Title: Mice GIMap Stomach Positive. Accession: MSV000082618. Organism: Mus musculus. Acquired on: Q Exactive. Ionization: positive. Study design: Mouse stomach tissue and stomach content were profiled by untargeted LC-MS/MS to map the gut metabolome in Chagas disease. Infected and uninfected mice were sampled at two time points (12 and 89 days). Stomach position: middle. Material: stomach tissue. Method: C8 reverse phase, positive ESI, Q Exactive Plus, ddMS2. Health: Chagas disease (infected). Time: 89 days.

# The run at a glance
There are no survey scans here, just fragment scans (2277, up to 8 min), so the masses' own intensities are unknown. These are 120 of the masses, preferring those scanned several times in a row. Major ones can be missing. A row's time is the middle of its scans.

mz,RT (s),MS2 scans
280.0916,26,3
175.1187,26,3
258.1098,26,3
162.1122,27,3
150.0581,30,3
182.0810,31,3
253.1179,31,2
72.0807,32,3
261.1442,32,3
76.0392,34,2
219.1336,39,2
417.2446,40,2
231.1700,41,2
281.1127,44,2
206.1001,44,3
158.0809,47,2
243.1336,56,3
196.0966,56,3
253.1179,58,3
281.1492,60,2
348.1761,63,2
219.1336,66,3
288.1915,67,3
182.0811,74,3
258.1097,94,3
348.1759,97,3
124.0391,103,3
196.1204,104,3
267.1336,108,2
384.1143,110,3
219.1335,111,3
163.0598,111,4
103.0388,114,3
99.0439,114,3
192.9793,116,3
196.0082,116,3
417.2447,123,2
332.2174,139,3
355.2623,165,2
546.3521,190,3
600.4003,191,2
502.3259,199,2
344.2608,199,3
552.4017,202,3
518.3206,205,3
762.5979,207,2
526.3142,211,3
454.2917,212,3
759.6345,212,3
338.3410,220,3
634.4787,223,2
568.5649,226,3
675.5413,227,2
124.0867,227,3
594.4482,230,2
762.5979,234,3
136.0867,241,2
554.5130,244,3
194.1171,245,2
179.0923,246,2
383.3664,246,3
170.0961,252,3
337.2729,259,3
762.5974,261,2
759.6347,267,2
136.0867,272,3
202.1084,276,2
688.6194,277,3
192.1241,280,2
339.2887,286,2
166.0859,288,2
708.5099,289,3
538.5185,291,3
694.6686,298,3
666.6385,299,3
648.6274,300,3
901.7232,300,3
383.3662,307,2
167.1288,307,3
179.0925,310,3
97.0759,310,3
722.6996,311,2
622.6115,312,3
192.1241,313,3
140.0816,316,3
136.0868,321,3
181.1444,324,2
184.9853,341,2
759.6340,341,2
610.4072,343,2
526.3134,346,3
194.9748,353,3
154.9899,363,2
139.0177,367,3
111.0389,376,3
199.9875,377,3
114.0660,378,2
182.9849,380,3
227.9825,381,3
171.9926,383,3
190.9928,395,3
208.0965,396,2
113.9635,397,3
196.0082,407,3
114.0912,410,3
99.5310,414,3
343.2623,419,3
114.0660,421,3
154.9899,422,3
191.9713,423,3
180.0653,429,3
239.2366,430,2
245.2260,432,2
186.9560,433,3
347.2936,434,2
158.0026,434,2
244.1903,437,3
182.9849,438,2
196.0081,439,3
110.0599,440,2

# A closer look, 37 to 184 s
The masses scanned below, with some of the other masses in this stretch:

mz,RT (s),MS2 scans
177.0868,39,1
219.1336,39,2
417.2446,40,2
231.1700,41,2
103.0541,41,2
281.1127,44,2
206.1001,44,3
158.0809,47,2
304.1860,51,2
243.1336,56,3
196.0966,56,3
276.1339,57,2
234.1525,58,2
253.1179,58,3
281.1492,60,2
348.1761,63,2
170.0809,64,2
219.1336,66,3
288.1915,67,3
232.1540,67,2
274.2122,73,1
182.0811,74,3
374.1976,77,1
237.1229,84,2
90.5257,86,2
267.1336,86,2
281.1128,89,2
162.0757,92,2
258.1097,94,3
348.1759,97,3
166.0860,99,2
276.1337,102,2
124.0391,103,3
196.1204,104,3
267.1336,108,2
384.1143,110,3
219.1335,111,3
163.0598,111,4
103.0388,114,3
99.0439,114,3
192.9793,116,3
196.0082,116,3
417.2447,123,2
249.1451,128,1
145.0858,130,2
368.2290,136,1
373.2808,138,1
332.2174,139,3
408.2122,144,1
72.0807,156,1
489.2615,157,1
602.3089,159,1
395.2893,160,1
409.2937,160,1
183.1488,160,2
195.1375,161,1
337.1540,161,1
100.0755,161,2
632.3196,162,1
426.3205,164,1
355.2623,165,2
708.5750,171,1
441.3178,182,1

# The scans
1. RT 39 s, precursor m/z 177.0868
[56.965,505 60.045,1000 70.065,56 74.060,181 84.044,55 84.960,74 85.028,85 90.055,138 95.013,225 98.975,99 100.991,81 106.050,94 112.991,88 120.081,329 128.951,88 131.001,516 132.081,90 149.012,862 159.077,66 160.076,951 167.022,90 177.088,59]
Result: C6H13N2O4+; most likely C6H12N2O4 as [M+H]+. No structure assigned. Much of the strong signal is not assigned to this ion.

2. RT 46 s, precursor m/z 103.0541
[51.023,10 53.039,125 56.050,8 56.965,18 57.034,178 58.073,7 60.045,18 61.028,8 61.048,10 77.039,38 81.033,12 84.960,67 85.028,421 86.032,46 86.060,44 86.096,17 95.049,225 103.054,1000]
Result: Ion formula C8H7+; adduct and structure open.

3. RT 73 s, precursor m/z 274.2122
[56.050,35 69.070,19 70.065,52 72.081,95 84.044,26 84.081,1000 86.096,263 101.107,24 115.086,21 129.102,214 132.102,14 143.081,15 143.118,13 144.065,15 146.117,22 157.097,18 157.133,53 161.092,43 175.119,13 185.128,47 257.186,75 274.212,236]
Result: [M+H]+ of C13H27N3O3; a weak lead is 6-amino-2-[[(2S)-2-aminoheptanoyl]amino]hexanoic acid, CCCCCC(N)C(=O)NC(CCCCN)C(=O)O or something close to it. Estimated probability 0.51.

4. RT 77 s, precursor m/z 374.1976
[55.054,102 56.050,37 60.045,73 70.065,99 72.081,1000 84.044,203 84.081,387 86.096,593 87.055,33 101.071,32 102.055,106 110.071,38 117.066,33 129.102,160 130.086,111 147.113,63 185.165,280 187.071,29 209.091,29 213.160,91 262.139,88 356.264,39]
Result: Fragments with one fitting formula: 129.102 C6H13N2O+, 86.096 C5H12N+, 84.081 C5H10N+, 84.044 C4H6NO+, 72.081 C4H10N+. Often a marker: 86.096 (leucine or isoleucine immonium), 84.081 (lysine or pipecolate immonium), 84.044 (glutamate or glutamine fragment); isomers are possible. No formula scored well. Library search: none.

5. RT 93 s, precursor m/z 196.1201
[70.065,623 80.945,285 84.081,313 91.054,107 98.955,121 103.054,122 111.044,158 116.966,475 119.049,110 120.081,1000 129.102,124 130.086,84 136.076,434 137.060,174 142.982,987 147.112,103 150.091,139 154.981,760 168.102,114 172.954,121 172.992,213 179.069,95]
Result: Fragments with one fitting formula: 150.091 C9H12NO+, 137.060 C8H9O2+, 136.076 C8H10NO+, 129.102 C6H13N2O+, 120.081 C8H10N+. Often a marker: 136.076 (tyrosine immonium), 120.081 (phenylalanine immonium); isomers are possible. No formula scored well. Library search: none.

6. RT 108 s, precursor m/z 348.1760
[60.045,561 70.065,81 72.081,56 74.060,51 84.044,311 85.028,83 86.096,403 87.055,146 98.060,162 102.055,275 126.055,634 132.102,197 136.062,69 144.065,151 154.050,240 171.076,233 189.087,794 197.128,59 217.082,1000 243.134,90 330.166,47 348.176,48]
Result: C14H26N3O7+; most likely C14H25N3O7 as [M+H]+. No structure assigned. Estimated probability 0.98. Likely class: Carboxylic acids and derivatives.
Ranked candidates for C14H25N3O7 [M+H]+: Ser-Glu-Leu, CC(C)CC(NC(=O)C(CCC(=O)O)NC(=O)C(N)CO)C(=O)O 24% | Ser-Glu-Ile, CCC(C)C(NC(=O)C(CCC(=O)O)NC(=O)C(N)CO)C(=O)O 7% | something else 69%

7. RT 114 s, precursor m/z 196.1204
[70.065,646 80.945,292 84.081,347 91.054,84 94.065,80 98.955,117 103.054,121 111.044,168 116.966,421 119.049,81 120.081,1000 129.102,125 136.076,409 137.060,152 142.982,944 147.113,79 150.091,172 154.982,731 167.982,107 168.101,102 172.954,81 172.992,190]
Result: Fragments with one fitting formula: 150.091 C9H12NO+, 137.060 C8H9O2+, 136.076 C8H10NO+, 129.102 C6H13N2O+, 120.081 C8H10N+. Often a marker: 136.076 (tyrosine immonium), 120.081 (phenylalanine immonium); isomers are possible. No formula scored well. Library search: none.

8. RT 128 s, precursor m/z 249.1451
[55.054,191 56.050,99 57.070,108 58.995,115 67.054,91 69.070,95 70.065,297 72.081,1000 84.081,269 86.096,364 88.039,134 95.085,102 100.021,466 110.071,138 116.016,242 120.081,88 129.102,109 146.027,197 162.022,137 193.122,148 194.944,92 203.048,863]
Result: Fragments with one fitting formula: 86.096 C5H12N+, 84.081 C5H10N+, 72.081 C4H10N+, 70.065 C4H8N+, 55.054 C4H7+. Often a marker: 86.096 (leucine or isoleucine immonium), 84.081 (lysine or pipecolate immonium), 70.065 (proline immonium); isomers are possible. No formula scored well. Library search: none.

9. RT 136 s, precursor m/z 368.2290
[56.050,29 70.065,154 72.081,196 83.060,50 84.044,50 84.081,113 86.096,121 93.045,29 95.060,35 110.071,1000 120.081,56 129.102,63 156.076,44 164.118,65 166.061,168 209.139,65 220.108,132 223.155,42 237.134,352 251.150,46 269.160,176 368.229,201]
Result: [M+H]+ of C17H29N5O4; a weak lead is CC(C)CC(NC(=O)C(Cc1cnc[nH]1)NC(=O)C(N)C(C)C)C(=O)O or something close to it. Estimated probability 0.52.
Ranked candidates for C17H29N5O4 [M+H]+: CCC(C)C(NC(=O)C(Cc1cnc[nH]1)NC(=O)C(N)C(C)C)C(=O)O 12% | CC(C)CC(NC(=O)C(Cc1cnc[nH]1)NC(=O)C(N)C(C)C)C(=O)O 12% | something else 76%

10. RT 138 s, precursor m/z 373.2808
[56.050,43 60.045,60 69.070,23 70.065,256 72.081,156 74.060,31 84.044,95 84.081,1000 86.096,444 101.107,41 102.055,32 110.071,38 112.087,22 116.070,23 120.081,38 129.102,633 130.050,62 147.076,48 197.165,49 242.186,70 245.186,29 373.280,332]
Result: [M+H]+ of C18H36N4O4; a weak lead is Lys-Ile-Leu, CCC(C)C(NC(=O)C(N)CCCCN)C(=O)NC(CC(C)C)C(=O)O or something close to it. Estimated probability 0.52.

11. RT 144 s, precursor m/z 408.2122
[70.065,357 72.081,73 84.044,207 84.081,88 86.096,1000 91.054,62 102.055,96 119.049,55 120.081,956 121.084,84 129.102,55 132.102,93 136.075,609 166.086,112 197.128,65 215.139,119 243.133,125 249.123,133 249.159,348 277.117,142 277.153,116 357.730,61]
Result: C20H30N3O6+; most likely C20H29N3O6 as [M+H]+. No structure assigned. Estimated probability 0.99.
Ranked candidates for C20H29N3O6 [M+H]+: Glu-Leu-Phe, CC(C)CC(NC(=O)C(N)CCC(=O)O)C(=O)NC(Cc1ccccc1)C(=O)O 8% | Glu-Ile-Phe, CCC(C)C(NC(=O)C(N)CCC(=O)O)C(=O)NC(Cc1ccccc1)C(=O)O 3% | something else 89%

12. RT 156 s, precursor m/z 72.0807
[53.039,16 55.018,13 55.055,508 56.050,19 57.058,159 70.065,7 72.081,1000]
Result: Precursor loses NH3 to 55.055. Ion formula C4H10N+; adduct and structure open. Possibly formed in the source. Estimated probability 1.00.

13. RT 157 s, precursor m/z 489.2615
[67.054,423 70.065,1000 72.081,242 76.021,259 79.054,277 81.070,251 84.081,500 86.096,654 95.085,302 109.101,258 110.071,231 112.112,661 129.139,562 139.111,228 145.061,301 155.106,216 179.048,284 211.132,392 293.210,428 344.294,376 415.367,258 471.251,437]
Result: Precursor loses H2O to 471.251. Fragments with one fitting formula: 129.139 C7H17N2+, 112.112 C7H14N+, 86.096 C5H12N+, 84.081 C5H10N+, 70.065 C4H8N+. Often a marker: 86.096 (leucine or isoleucine immonium), 84.081 (lysine or pipecolate immonium), 70.065 (proline immonium); isomers are possible. Formula candidates: C23H41N2O7S+ 0.39. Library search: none.

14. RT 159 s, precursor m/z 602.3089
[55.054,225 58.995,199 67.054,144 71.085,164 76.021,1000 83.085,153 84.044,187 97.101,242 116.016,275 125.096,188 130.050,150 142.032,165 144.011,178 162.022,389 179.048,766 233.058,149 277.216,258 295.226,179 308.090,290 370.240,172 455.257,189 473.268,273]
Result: Precursor loses C5H7NO3 to 473.268. C28H48N3O9S+; most likely C28H47N3O9S as [M+H]+. No structure assigned. Estimated probability 0.83. Likely class: Carboxylic acids and derivatives.

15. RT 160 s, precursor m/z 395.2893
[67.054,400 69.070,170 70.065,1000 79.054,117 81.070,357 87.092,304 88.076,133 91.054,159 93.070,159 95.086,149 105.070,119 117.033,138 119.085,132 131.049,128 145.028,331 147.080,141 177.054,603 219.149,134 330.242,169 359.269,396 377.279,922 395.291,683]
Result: Precursor loses H2O to 377.279, 2 H2O to 359.269. Best ion formula, uncertain: C22H39N2O4+. Estimated probability 0.89.

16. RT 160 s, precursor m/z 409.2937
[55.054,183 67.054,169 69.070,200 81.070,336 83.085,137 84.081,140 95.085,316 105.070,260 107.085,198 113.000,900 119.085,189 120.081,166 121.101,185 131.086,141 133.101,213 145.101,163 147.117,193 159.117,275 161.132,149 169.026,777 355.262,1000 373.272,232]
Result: Precursor loses 2 H2O to 373.272, 3 H2O to 355.262. Fragments with one fitting formula: 159.117 C12H15+, 133.101 C10H13+, 105.070 C8H9+, 95.085 C7H11+, 81.070 C6H9+. No formula scored well. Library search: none.

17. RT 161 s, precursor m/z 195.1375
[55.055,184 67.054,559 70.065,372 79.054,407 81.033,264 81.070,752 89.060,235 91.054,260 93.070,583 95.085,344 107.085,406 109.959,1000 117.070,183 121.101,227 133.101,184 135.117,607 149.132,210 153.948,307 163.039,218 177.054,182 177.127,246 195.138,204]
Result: Precursor loses H2O to 177.127, CH2O2 to 149.132, C2H4O2 to 135.117. Fragments with one fitting formula: 135.117 C10H15+, 93.070 C7H9+, 81.070 C6H9+, 79.054 C6H7+, 67.054 C5H7+. No formula scored well. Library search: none.

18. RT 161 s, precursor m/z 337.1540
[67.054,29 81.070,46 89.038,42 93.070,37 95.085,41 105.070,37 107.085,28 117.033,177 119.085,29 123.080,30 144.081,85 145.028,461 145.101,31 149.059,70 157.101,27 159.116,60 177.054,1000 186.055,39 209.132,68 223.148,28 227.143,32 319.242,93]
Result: Tentatively COc1cc(C=CC(=O)NCCc2c[nH]c3ccccc23)ccc1O (C20H20N2O3, [M+H]+). Estimated probability 0.57.
Ranked candidates for C20H20N2O3 [M+H]+: COc1cc(C=CC(=O)NCCc2c[nH]c3ccccc23)ccc1O 57% | something else 43%

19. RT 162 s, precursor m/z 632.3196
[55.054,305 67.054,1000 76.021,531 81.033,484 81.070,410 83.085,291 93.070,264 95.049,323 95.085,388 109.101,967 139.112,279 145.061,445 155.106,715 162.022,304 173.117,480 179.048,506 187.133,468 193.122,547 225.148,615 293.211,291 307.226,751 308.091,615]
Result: C29H50N3O10S+; most likely C29H49N3O10S as [M+H]+. No structure assigned. Estimated probability 0.72.
Ranked candidates for C29H49N3O10S [M+H]+: CCCCCC(O)C(C=CC(=O)CCCCCCCC(=O)OC)SCC(NC(=O)CCC(N)C(=O)O)C(=O)NCC(=O)O (in silico) 7% | CCC=CCC=CC(SCC(NC(=O)CCC(N)C(=O)O)C(=O)NCC(=O)O)C(O)C(O)CCCCCCCC(=O)OC (in silico) 3% | something else 90%

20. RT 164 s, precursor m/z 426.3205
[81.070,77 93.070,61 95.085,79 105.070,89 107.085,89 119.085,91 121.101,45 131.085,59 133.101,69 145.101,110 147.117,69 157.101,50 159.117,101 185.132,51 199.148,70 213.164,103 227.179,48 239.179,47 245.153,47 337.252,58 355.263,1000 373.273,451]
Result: [M+NH4]+ of cholic acid (C24H40O5); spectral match. CC(CCC(=O)O)C1CCC2C3C(O)CC4CC(O)CCC4(C)C3CC(O)C12C

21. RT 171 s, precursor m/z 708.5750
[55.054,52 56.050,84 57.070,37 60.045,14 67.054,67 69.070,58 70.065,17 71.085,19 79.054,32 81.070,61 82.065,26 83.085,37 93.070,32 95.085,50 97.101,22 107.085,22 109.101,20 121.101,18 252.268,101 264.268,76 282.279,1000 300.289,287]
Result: Tentatively the lipid HexCer 36:2;O2 (C42H79NO8, [M+H-H2O]+). Estimated probability 0.65.

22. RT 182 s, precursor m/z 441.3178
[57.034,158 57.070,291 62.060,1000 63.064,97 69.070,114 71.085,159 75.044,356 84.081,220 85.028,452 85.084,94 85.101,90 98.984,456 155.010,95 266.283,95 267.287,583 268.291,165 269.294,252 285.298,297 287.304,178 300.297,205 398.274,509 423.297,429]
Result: Fragments with one fitting formula: 85.028 C4H5O2+, 84.081 C5H10N+, 75.044 C3H7O2+, 62.060 C2H8NO+, 57.070 C4H9+. Often a marker: 84.081 (lysine or pipecolate immonium); isomers are possible. No formula scored well. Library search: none.

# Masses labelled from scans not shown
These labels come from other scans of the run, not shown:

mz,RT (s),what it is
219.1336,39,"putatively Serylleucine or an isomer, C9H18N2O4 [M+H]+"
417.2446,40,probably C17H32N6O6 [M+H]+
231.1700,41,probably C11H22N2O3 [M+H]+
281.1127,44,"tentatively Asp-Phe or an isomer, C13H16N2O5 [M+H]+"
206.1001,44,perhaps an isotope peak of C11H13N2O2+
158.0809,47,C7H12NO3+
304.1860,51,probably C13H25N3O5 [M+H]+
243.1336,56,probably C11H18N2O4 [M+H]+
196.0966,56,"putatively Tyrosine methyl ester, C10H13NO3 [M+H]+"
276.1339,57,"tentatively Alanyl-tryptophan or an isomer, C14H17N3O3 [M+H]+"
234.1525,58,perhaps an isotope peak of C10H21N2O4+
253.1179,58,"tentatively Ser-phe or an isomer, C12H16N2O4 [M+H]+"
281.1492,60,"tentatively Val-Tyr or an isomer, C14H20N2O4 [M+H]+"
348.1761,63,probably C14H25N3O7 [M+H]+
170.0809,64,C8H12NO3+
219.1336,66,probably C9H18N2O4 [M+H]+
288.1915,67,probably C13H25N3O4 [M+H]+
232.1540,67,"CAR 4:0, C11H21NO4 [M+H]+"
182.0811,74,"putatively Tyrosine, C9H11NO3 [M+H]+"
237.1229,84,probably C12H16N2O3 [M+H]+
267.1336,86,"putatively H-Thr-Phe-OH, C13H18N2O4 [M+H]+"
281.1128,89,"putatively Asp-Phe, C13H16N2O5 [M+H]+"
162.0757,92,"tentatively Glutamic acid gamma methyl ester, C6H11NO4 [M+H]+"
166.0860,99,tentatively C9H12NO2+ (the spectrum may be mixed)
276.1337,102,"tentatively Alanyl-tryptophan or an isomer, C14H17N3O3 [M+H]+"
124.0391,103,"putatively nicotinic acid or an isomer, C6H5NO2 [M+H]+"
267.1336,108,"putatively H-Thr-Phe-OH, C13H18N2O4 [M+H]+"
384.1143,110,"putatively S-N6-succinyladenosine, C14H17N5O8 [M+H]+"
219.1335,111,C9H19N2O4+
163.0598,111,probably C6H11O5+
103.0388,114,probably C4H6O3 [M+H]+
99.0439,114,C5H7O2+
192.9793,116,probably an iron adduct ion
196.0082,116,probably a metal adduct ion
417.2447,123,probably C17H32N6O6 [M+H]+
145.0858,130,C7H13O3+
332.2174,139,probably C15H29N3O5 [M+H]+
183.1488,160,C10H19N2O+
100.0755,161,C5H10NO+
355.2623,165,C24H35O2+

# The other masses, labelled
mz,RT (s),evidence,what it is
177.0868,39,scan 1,probably C6H12N2O4 [M+H]+ (the spectrum may be mixed)
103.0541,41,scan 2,probably C8H7+
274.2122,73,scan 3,"tentatively 6-amino-2-[[(2S)-2-aminoheptanoyl]amino]hexanoic acid or an isomer, C13H27N3O3 [M+H]+"
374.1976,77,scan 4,unknown
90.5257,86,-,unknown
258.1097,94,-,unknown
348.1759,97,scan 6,probably C14H25N3O7 [M+H]+
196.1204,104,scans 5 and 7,unknown
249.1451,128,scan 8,unknown
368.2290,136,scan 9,"tentatively CC(C)CC(NC(=O)C(Cc1cnc[nH]1)NC(=O)C(N)C(C)C)C(=O)O or an isomer, C17H29N5O4 [M+H]+"
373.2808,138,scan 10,"tentatively Lys-Ile-Leu or an isomer, C18H36N4O4 [M+H]+"
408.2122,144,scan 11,probably C20H29N3O6 [M+H]+
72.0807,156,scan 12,C4H10N+
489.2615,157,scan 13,unknown
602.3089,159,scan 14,probably C28H47N3O9S [M+H]+
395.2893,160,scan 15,tentatively C22H39N2O4+
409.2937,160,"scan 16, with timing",probably [M+H]+ of the molecule that gives 426.3205 (putatively cholic acid)
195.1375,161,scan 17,unknown
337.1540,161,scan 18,"tentatively COc1cc(C=CC(=O)NCCc2c[nH]c3ccccc23)ccc1O, C20H20N2O3 [M+H]+"
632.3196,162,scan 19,probably C29H49N3O10S [M+H]+
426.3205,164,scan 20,"putatively cholic acid, C24H40O5 [M+NH4]+"
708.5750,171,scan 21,"tentatively HexCer 36:2;O2, C42H79NO8 [M+H-H2O]+"
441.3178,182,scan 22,unknown

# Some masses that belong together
- At 164 s, 2 masses probably come from one molecule, putatively cholic acid (C24H40O5): 426.3205 [M+NH4]+ and 409.2937 [M+H]+.